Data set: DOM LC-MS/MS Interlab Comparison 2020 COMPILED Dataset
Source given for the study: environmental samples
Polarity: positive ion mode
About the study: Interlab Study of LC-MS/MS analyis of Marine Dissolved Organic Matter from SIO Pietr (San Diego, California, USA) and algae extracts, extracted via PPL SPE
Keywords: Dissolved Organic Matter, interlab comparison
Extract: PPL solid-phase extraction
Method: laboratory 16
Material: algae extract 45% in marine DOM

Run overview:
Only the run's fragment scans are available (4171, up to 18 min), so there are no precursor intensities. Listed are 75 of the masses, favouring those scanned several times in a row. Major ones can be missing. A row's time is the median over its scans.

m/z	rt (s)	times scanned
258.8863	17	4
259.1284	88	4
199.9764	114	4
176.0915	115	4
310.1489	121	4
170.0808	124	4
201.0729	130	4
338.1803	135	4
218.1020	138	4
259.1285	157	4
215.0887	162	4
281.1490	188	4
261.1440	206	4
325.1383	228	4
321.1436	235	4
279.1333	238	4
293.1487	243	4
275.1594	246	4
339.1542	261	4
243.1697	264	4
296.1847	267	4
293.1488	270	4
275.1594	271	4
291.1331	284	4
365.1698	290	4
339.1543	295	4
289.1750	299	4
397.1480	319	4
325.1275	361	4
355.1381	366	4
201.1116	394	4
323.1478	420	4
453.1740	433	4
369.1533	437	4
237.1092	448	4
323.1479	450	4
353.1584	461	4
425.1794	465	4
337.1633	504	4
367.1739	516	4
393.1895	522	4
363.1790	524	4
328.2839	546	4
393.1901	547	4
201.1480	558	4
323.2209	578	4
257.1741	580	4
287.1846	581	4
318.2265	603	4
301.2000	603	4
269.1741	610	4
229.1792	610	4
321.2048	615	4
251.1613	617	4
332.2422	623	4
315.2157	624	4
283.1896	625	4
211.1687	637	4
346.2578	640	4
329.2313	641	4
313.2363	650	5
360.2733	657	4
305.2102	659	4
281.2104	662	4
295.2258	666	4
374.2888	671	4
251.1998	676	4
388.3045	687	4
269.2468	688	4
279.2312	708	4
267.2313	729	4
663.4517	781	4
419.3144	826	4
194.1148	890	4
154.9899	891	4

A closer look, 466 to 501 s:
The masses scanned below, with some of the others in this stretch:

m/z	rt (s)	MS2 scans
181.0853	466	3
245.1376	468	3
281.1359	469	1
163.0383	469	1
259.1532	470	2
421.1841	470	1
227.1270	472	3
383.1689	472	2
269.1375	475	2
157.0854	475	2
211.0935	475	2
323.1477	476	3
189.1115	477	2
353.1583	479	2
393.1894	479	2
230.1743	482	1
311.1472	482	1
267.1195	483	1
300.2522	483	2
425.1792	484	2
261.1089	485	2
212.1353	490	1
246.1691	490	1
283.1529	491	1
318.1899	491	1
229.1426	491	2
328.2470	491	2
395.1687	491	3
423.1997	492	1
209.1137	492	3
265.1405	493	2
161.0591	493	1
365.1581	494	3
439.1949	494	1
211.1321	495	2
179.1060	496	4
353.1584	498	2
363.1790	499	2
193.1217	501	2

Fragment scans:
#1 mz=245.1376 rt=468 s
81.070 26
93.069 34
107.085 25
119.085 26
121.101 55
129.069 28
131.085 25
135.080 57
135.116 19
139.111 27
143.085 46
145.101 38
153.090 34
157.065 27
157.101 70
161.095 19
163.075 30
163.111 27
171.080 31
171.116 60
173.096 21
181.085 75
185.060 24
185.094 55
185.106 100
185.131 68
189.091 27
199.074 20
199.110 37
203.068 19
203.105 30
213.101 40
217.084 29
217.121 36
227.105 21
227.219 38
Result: Composition C12H21O5+; not identified further. This scan alone may not settle the call.

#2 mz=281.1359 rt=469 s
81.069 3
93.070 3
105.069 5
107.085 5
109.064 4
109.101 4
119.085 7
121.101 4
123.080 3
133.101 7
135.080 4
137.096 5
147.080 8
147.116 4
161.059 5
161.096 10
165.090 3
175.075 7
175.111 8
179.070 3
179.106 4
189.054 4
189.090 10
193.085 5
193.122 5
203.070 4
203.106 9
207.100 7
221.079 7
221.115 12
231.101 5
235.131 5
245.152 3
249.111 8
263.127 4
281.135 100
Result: Ion formula probably C13H22NaO5+. Another ion of the same compound would help confirm this. (p = 0.89).
Annotated peaks: 81.069 = C6H9+; 93.070 = C7H9+; 105.069 = C8H9+; 107.085 = C8H11+; 109.064 = C7H9O+; 109.101 = C8H13+; 119.085 = C9H11+; 121.101 = C9H13+; 123.080 = C8H11O+; 133.101 = C10H13+; 135.080 = C9H11O+; 137.096 = C9H13O+; 147.080 = C10H11O+; 147.116 = C11H15+; 161.059 = C10H9O2+; 161.096 = C11H13O+; 165.090 = C10H13O2+; 175.075 = C11H11O2+; 175.111 = C12H15O+; 179.070 = C10H11O3+; 179.106 = C11H15O2+; 189.090 = C12H13O2+; 193.085 = C11H13O3+; 193.122 = C12H17O2+; 203.106 = C13H15O2+; 207.100 = C12H15O3+; 221.115 = C11H18NaO3+ (loss of C2H4O2); 281.135 = C13H22NaO5+ (precursor)

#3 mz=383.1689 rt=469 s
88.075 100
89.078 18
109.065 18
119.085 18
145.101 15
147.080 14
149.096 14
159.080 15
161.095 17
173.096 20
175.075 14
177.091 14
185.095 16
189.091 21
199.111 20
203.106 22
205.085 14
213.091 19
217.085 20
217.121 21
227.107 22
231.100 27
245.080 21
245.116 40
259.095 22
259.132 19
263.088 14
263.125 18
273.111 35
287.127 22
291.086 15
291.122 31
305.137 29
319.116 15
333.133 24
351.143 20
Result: Losses from the precursor: CH4O to 351.143, C6H12O6 to 203.106. By mass alone: 149.096 C10H13O+, 145.101 C11H13+, 119.085 C9H11+, 109.065 C7H9O+, 88.075 C4H10NO+. Formula: undetermined. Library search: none.

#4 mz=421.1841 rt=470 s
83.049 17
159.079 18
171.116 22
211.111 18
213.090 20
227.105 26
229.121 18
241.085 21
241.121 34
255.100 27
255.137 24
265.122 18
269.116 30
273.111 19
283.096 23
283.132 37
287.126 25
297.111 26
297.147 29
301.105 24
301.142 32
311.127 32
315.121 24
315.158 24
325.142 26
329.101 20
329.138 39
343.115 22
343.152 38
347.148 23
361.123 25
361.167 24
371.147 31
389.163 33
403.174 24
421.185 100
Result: Likely formula C22H28O8 ([M+H]+, ion C22H29O8+). (p = 0.85).
Annotated peaks: 83.049 = C5H7O+; 159.079 = C11H11O+; 171.116 = C13H15+; 211.111 = C15H15O+; 213.090 = C14H13O2+; 227.105 = C15H15O2+; 229.121 = C15H17O2+; 241.085 = C15H13O3+; 241.121 = C16H17O2+; 255.100 = C16H15O3+; 255.137 = C17H19O2+; 269.116 = C17H17O3+; 273.111 = C16H17O4+; 283.132 = C18H19O3+; 287.126 = C17H19O4+; 297.147 = C19H21O3+; 301.105 = C17H17O5+; 301.142 = C18H21O4+; 311.127 = C19H19O4+; 315.121 = C18H19O5+; 315.158 = C19H23O4+; 325.142 = C20H21O4+; 329.138 = C19H21O5+ (loss of C3H8O3); 343.115 = C19H19O6+; 343.152 = C20H23O5+ (loss of C2H6O3); 347.148 = C19H23O6+ (loss of C3H6O2); 371.147 = C21H23O6+; 403.174 = C22H27O7+ (loss of H2O); 421.185 = C22H29O8+ (precursor)

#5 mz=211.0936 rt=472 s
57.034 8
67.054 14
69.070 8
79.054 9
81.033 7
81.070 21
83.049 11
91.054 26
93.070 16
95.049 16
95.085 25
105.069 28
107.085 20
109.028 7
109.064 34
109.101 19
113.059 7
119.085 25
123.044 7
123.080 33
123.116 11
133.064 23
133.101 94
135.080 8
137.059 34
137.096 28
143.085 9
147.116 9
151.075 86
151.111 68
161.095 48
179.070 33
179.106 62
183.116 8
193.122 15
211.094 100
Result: Likely formula C9H16O4 ([M+Na]+, ion C9H16NaO4+). (p = 0.77).
Annotated peaks: 57.034 = C3H5O+; 67.054 = C5H7+; 69.070 = C5H9+; 79.054 = C6H7+; 81.033 = C5H5O+; 81.070 = C6H9+; 83.049 = C5H7O+; 91.054 = C7H7+; 93.070 = C7H9+; 95.049 = C6H7O+; 95.085 = C7H11+; 105.069 = C8H9+; 107.085 = C8H11+; 109.028 = C6H5O2+; 109.064 = C7H9O+; 109.101 = C8H13+; 113.059 = C6H9O2+ (loss of C3H7NaO2); 119.085 = C9H11+; 123.044 = C7H7O2+; 123.080 = C8H11O+; 133.064 = C9H9O+; 135.080 = C9H11O+; 137.059 = C8H9O2+; 137.096 = C9H13O+; 151.075 = C9H11O2+; 211.094 = C9H16NaO4+ (precursor)

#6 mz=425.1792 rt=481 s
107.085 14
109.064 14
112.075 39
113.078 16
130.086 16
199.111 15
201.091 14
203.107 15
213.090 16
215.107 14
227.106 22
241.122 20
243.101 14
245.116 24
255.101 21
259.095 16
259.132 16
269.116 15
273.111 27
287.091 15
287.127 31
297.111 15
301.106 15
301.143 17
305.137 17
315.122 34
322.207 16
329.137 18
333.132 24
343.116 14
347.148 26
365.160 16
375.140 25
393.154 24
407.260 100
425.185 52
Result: Losses from the precursor: C6H12O6 to 245.116. By mass alone: 130.086 C6H12NO2+, 112.075 C6H10NO+, 109.064 C7H9O+, 107.085 C8H11+. Formula: undetermined. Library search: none.

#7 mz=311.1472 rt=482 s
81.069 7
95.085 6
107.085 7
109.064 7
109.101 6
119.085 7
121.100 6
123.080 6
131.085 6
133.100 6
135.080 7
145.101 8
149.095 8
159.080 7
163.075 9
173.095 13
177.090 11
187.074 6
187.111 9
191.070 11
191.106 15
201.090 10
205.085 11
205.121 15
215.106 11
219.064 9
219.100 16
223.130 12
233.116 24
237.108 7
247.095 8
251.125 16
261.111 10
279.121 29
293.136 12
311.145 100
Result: Losses from the precursor: H2O to 293.136, CH4O to 279.121, C2H4O2 to 251.125, C6H10O5 to 149.095. By mass alone: 149.095 C10H13O+, 145.101 C11H13+, 135.080 C9H11O+, 133.100 C10H13+, 131.085 C10H11+, 123.080 C8H11O+, 121.100 C9H13+, 119.085 C9H11+, 109.101 C8H13+, 109.064 C7H9O+, 107.085 C8H11+, 95.085 C7H11+, 81.069 C6H9+. Formula: undetermined. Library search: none.

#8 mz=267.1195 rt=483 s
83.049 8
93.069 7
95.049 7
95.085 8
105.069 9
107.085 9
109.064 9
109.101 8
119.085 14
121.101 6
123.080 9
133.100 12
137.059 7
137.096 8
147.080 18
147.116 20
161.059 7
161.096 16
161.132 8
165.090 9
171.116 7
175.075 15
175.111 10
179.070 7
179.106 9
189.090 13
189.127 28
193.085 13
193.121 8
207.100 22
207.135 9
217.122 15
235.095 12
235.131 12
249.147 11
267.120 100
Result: Ion formula probably C12H20NaO5+. (p = 0.67).
Annotated peaks: 83.049 = C5H7O+; 93.069 = C7H9+; 95.049 = C6H7O+; 95.085 = C7H11+; 105.069 = C8H9+; 107.085 = C8H11+; 109.064 = C7H9O+; 109.101 = C8H13+; 119.085 = C9H11+; 121.101 = C9H13+; 123.080 = C8H11O+; 133.100 = C10H13+; 137.059 = C8H9O2+; 137.096 = C9H13O+; 147.080 = C10H11O+; 147.116 = C11H15+; 161.059 = C10H9O2+; 161.096 = C11H13O+; 165.090 = C10H13O2+; 175.075 = C11H11O2+; 175.111 = C12H15O+; 179.070 = C10H11O3+; 179.106 = C11H15O2+; 189.090 = C12H13O2+; 193.085 = C11H13O3+; 193.121 = C12H17O2+; 207.100 = C12H15O3+; 267.120 = C12H20NaO5+ (precursor)

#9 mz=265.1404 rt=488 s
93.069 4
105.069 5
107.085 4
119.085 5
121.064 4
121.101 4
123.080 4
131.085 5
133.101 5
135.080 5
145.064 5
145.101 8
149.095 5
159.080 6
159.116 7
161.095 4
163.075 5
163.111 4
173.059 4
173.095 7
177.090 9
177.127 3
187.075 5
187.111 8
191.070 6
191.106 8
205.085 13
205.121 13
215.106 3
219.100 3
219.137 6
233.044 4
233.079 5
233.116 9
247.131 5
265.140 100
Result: By mass alone: 123.080 C8H11O+, 121.101 C9H13+, 107.085 C8H11+, 93.069 C7H9+. Formula: undetermined. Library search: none.

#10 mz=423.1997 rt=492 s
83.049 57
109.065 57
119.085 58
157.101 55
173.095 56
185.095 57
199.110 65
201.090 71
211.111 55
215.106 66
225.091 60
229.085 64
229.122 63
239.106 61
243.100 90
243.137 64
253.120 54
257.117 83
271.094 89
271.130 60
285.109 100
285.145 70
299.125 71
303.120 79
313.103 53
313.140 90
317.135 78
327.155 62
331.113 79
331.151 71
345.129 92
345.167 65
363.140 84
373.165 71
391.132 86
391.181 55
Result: Composition C22H31O8+; not identified further. This scan alone may not settle the call.

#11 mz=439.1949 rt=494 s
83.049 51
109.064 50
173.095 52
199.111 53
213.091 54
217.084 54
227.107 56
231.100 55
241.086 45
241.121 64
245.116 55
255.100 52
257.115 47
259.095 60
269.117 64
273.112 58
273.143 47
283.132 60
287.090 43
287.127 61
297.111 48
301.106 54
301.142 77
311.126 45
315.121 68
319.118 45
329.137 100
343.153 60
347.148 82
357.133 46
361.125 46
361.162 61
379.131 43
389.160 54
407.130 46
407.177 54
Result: Likely formula C22H30O9 ([M+H]+, ion C22H31O9+). (p = 0.74).
Annotated peaks: 83.049 = C5H7O+; 109.064 = C7H9O+; 173.095 = C12H13O+; 199.111 = C14H15O+; 213.091 = C14H13O2+; 217.084 = C13H13O3+; 231.100 = C14H15O3+; 241.086 = C15H13O3+; 241.121 = C16H17O2+; 245.116 = C15H17O3+; 259.095 = C15H15O4+; 273.112 = C16H17O4+; 287.127 = C17H19O4+; 301.142 = C18H21O4+; 311.126 = C19H19O4+; 329.137 = C19H21O5+; 343.153 = C20H23O5+; 347.148 = C19H23O6+ (loss of C3H8O3); 357.133 = C20H21O6+

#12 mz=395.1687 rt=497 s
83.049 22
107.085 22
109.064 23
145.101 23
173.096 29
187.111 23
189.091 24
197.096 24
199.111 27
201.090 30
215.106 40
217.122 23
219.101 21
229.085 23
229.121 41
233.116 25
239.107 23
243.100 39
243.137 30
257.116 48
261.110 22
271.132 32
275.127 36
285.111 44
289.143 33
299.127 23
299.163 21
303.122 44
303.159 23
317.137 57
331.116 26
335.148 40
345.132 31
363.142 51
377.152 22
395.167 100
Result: Likely formula C20H26O8 ([M+H]+, ion C20H27O8+). (p = 0.95).
Annotated peaks: 83.049 = C5H7O+; 107.085 = C8H11+; 109.064 = C7H9O+; 145.101 = C11H13+; 173.096 = C12H13O+; 187.111 = C13H15O+; 189.091 = C12H13O2+; 197.096 = C14H13O+; 199.111 = C14H15O+; 201.090 = C13H13O2+; 215.106 = C14H15O2+; 217.122 = C14H17O2+; 219.101 = C13H15O3+; 229.085 = C14H13O3+; 229.121 = C15H17O2+; 233.116 = C14H17O3+; 243.100 = C15H15O3+; 243.137 = C16H19O2+; 257.116 = C16H17O3+; 271.132 = C17H19O3+; 275.127 = C16H19O4+; 285.111 = C17H17O4+; 289.143 = C17H21O4+; 299.127 = C18H19O4+; 299.163 = C19H23O3+ (loss of CH4O5); 303.122 = C17H19O5+ (loss of C3H8O3); 303.159 = C18H23O4+ (loss of C2H4O4); 317.137 = C18H21O5+ (loss of C2H6O3); 331.116 = C18H19O6+; 335.148 = C18H23O6+ (loss of C2H4O2); 345.132 = C19H21O6+; 363.142 = C19H23O7+ (loss of CH4O); 395.167 = C20H27O8+ (precursor)

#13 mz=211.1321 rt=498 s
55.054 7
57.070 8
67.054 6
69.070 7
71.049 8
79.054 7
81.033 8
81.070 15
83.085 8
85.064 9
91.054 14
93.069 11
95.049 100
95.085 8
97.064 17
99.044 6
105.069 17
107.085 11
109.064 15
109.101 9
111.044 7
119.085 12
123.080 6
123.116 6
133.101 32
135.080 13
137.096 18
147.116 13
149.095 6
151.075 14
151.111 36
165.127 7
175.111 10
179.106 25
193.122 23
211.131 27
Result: Composition C12H19O3+; not identified further. (p = 1.00).
Annotated peaks: 55.054 = C4H7+; 57.070 = C4H9+; 67.054 = C5H7+; 69.070 = C5H9+; 71.049 = C4H7O+; 79.054 = C6H7+; 81.033 = C5H5O+; 81.070 = C6H9+; 83.085 = C6H11+; 85.064 = C5H9O+; 91.054 = C7H7+; 93.069 = C7H9+; 95.049 = C6H7O+; 95.085 = C7H11+; 97.064 = C6H9O+; 99.044 = C5H7O2+; 105.069 = C8H9+; 107.085 = C8H11+; 109.064 = C7H9O+; 109.101 = C8H13+; 111.044 = C6H7O2+; 119.085 = C9H11+ (loss of C3H8O3); 123.080 = C8H11O+ (loss of C4H8O2); 123.116 = C9H15+ (loss of C3H4O3); 133.101 = C10H13+ (loss of C2H6O3); 135.080 = C9H11O+ (loss of C3H8O2); 137.096 = C9H13O+ (loss of C3H6O2); 147.116 = C11H15+ (loss of CH2O2 + H2O); 149.095 = C10H13O+ (loss of C2H6O2); 151.075 = C9H11O2+ (loss of C3H8O); 151.111 = C10H15O+ (loss of C2H4O2); 165.127 = C11H17O+ (loss of CH2O2); 175.111 = C12H15O+ (loss of 2 H2O); 179.106 = C11H15O2+ (loss of CH4O); 193.122 = C12H17O2+ (loss of H2O); 211.131 = C12H19O3+ (precursor)

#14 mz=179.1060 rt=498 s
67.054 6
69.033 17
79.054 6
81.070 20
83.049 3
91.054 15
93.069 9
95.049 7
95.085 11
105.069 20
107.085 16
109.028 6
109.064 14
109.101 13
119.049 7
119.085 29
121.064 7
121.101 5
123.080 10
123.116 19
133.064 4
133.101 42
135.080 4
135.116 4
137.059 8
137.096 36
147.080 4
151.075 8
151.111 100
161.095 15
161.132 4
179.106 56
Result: Composition C11H15O2+; not identified further. (p = 1.00).
Annotated peaks: 67.054 = C5H7+; 69.033 = C4H5O+; 79.054 = C6H7+; 81.070 = C6H9+ (loss of C5H6O2); 91.054 = C7H7+ (loss of C4H8O2); 93.069 = C7H9+ (loss of C4H6O2); 95.049 = C6H7O+ (loss of C5H8O); 95.085 = C7H11+ (loss of C4H4O2); 105.069 = C8H9+ (loss of C3H6O2); 107.085 = C8H11+ (loss of C3H4O2); 109.028 = C6H5O2+ (loss of C5H10); 109.064 = C7H9O+ (loss of C4H6O); 109.101 = C8H13+ (loss of C3H2O2); 119.049 = C8H7O+ (loss of C3H8O); 119.085 = C9H11+ (loss of C2H4O2); 121.064 = C8H9O+ (loss of C3H6O); 121.101 = C9H13+ (loss of C2H2O2); 123.080 = C8H11O+ (loss of C3H4O); 123.116 = C9H15+ (loss of C2O2); 133.101 = C10H13+ (loss of CH2O2); 135.080 = C9H11O+ (loss of C2H4O); 135.116 = C10H15+ (loss of CO2); 137.059 = C8H9O2+ (loss of C3H6); 137.096 = C9H13O+ (loss of C2H2O); 151.075 = C9H11O2+ (loss of C2H4); 151.111 = C10H15O+ (loss of CO); 161.095 = C11H13O+ (loss of H2O); 179.106 = C11H15O2+ (precursor)

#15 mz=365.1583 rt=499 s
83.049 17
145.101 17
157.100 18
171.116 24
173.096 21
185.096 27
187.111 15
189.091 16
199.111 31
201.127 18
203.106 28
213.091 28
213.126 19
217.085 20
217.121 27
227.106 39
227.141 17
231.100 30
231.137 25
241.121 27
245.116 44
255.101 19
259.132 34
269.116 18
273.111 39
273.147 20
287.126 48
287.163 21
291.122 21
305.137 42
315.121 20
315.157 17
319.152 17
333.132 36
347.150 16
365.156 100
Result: Composition C19H25O7+; not identified further. (p = 1.00).
Annotated peaks: 83.049 = C5H7O+; 145.101 = C11H13+; 157.100 = C12H13+; 171.116 = C13H15+; 173.096 = C12H13O+; 185.096 = C13H13O+; 187.111 = C13H15O+; 189.091 = C12H13O2+; 199.111 = C14H15O+; 201.127 = C14H17O+; 203.106 = C13H15O2+; 213.091 = C14H13O2+; 213.126 = C15H17O+; 217.085 = C13H13O3+; 217.121 = C14H17O2+; 227.106 = C15H15O2+; 227.141 = C16H19O+; 231.100 = C14H15O3+; 231.137 = C15H19O2+; 241.121 = C16H17O2+; 245.116 = C15H17O3+; 255.101 = C16H15O3+; 259.132 = C16H19O3+; 269.116 = C17H17O3+; 273.111 = C16H17O4+ (loss of C3H8O3); 273.147 = C17H21O3+ (loss of C2H4O4); 287.126 = C17H19O4+ (loss of C2H6O3); 287.163 = C18H23O3+ (loss of CH2O4); 291.122 = C16H19O5+ (loss of C3H6O2); 305.137 = C17H21O5+ (loss of C2H4O2); 315.121 = C18H19O5+; 319.152 = C18H23O5+ (loss of CH2O2); 333.132 = C18H21O6+ (loss of CH4O); 365.156 = C19H25O7+ (precursor)

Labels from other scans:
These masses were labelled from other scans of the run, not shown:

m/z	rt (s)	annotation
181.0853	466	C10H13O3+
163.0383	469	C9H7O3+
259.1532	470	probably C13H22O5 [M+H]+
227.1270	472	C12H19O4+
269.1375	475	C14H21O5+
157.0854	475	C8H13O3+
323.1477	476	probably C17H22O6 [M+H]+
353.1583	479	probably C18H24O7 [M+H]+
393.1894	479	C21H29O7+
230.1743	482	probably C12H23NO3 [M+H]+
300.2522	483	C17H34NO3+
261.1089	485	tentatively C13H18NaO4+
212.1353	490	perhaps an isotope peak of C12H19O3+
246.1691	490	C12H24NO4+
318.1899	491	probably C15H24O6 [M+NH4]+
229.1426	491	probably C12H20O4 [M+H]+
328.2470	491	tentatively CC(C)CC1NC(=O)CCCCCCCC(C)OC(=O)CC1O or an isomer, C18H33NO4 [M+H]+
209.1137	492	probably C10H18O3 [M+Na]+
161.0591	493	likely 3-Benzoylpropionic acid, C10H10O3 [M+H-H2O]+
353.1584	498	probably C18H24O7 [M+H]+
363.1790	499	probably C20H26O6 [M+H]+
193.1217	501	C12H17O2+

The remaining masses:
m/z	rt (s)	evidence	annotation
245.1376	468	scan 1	probably C12H21O5+
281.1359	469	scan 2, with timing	probably [M+Na]+ of the molecule that gives 259.1532 (C13H22O5)
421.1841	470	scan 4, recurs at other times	probably C22H28O8 [M+H]+ (perhaps background, or a peak's tail)
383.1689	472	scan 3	unknown
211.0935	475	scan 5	probably C9H16O4 [M+Na]+
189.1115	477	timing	probably [M+H]+ of the molecule that gives 211.0935 (C9H16O4)
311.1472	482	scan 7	unknown
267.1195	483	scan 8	tentatively C12H20NaO5+
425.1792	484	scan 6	unknown
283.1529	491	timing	probably [M+H-H2O]+ of the molecule that gives 318.1899 (C15H24O6)
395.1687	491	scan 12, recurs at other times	probably C20H26O8 [M+H]+ (perhaps background, or a peak's tail)
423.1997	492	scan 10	probably C22H31O8+
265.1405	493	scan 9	unknown
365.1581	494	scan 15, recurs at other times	C19H25O7+ (perhaps background, or a peak's tail)
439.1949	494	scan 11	probably C22H30O9 [M+H]+
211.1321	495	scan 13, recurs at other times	C12H19O3+ (perhaps background, or a peak's tail)
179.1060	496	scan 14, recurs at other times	C11H15O2+ (perhaps background, or a peak's tail)

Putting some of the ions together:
- At 470 s, 2 masses probably come from one molecule, C13H22O5: 259.1532 [M+H]+ and 281.1359 [M+Na]+.
- At 475 s, 2 masses probably come from one molecule, C9H16O4: 211.0935 [M+Na]+ and 189.1115 [M+H]+.
- At 491 s, 2 masses probably come from one molecule, C15H24O6: 318.1899 [M+NH4]+ and 283.1529 [M+H-H2O]+.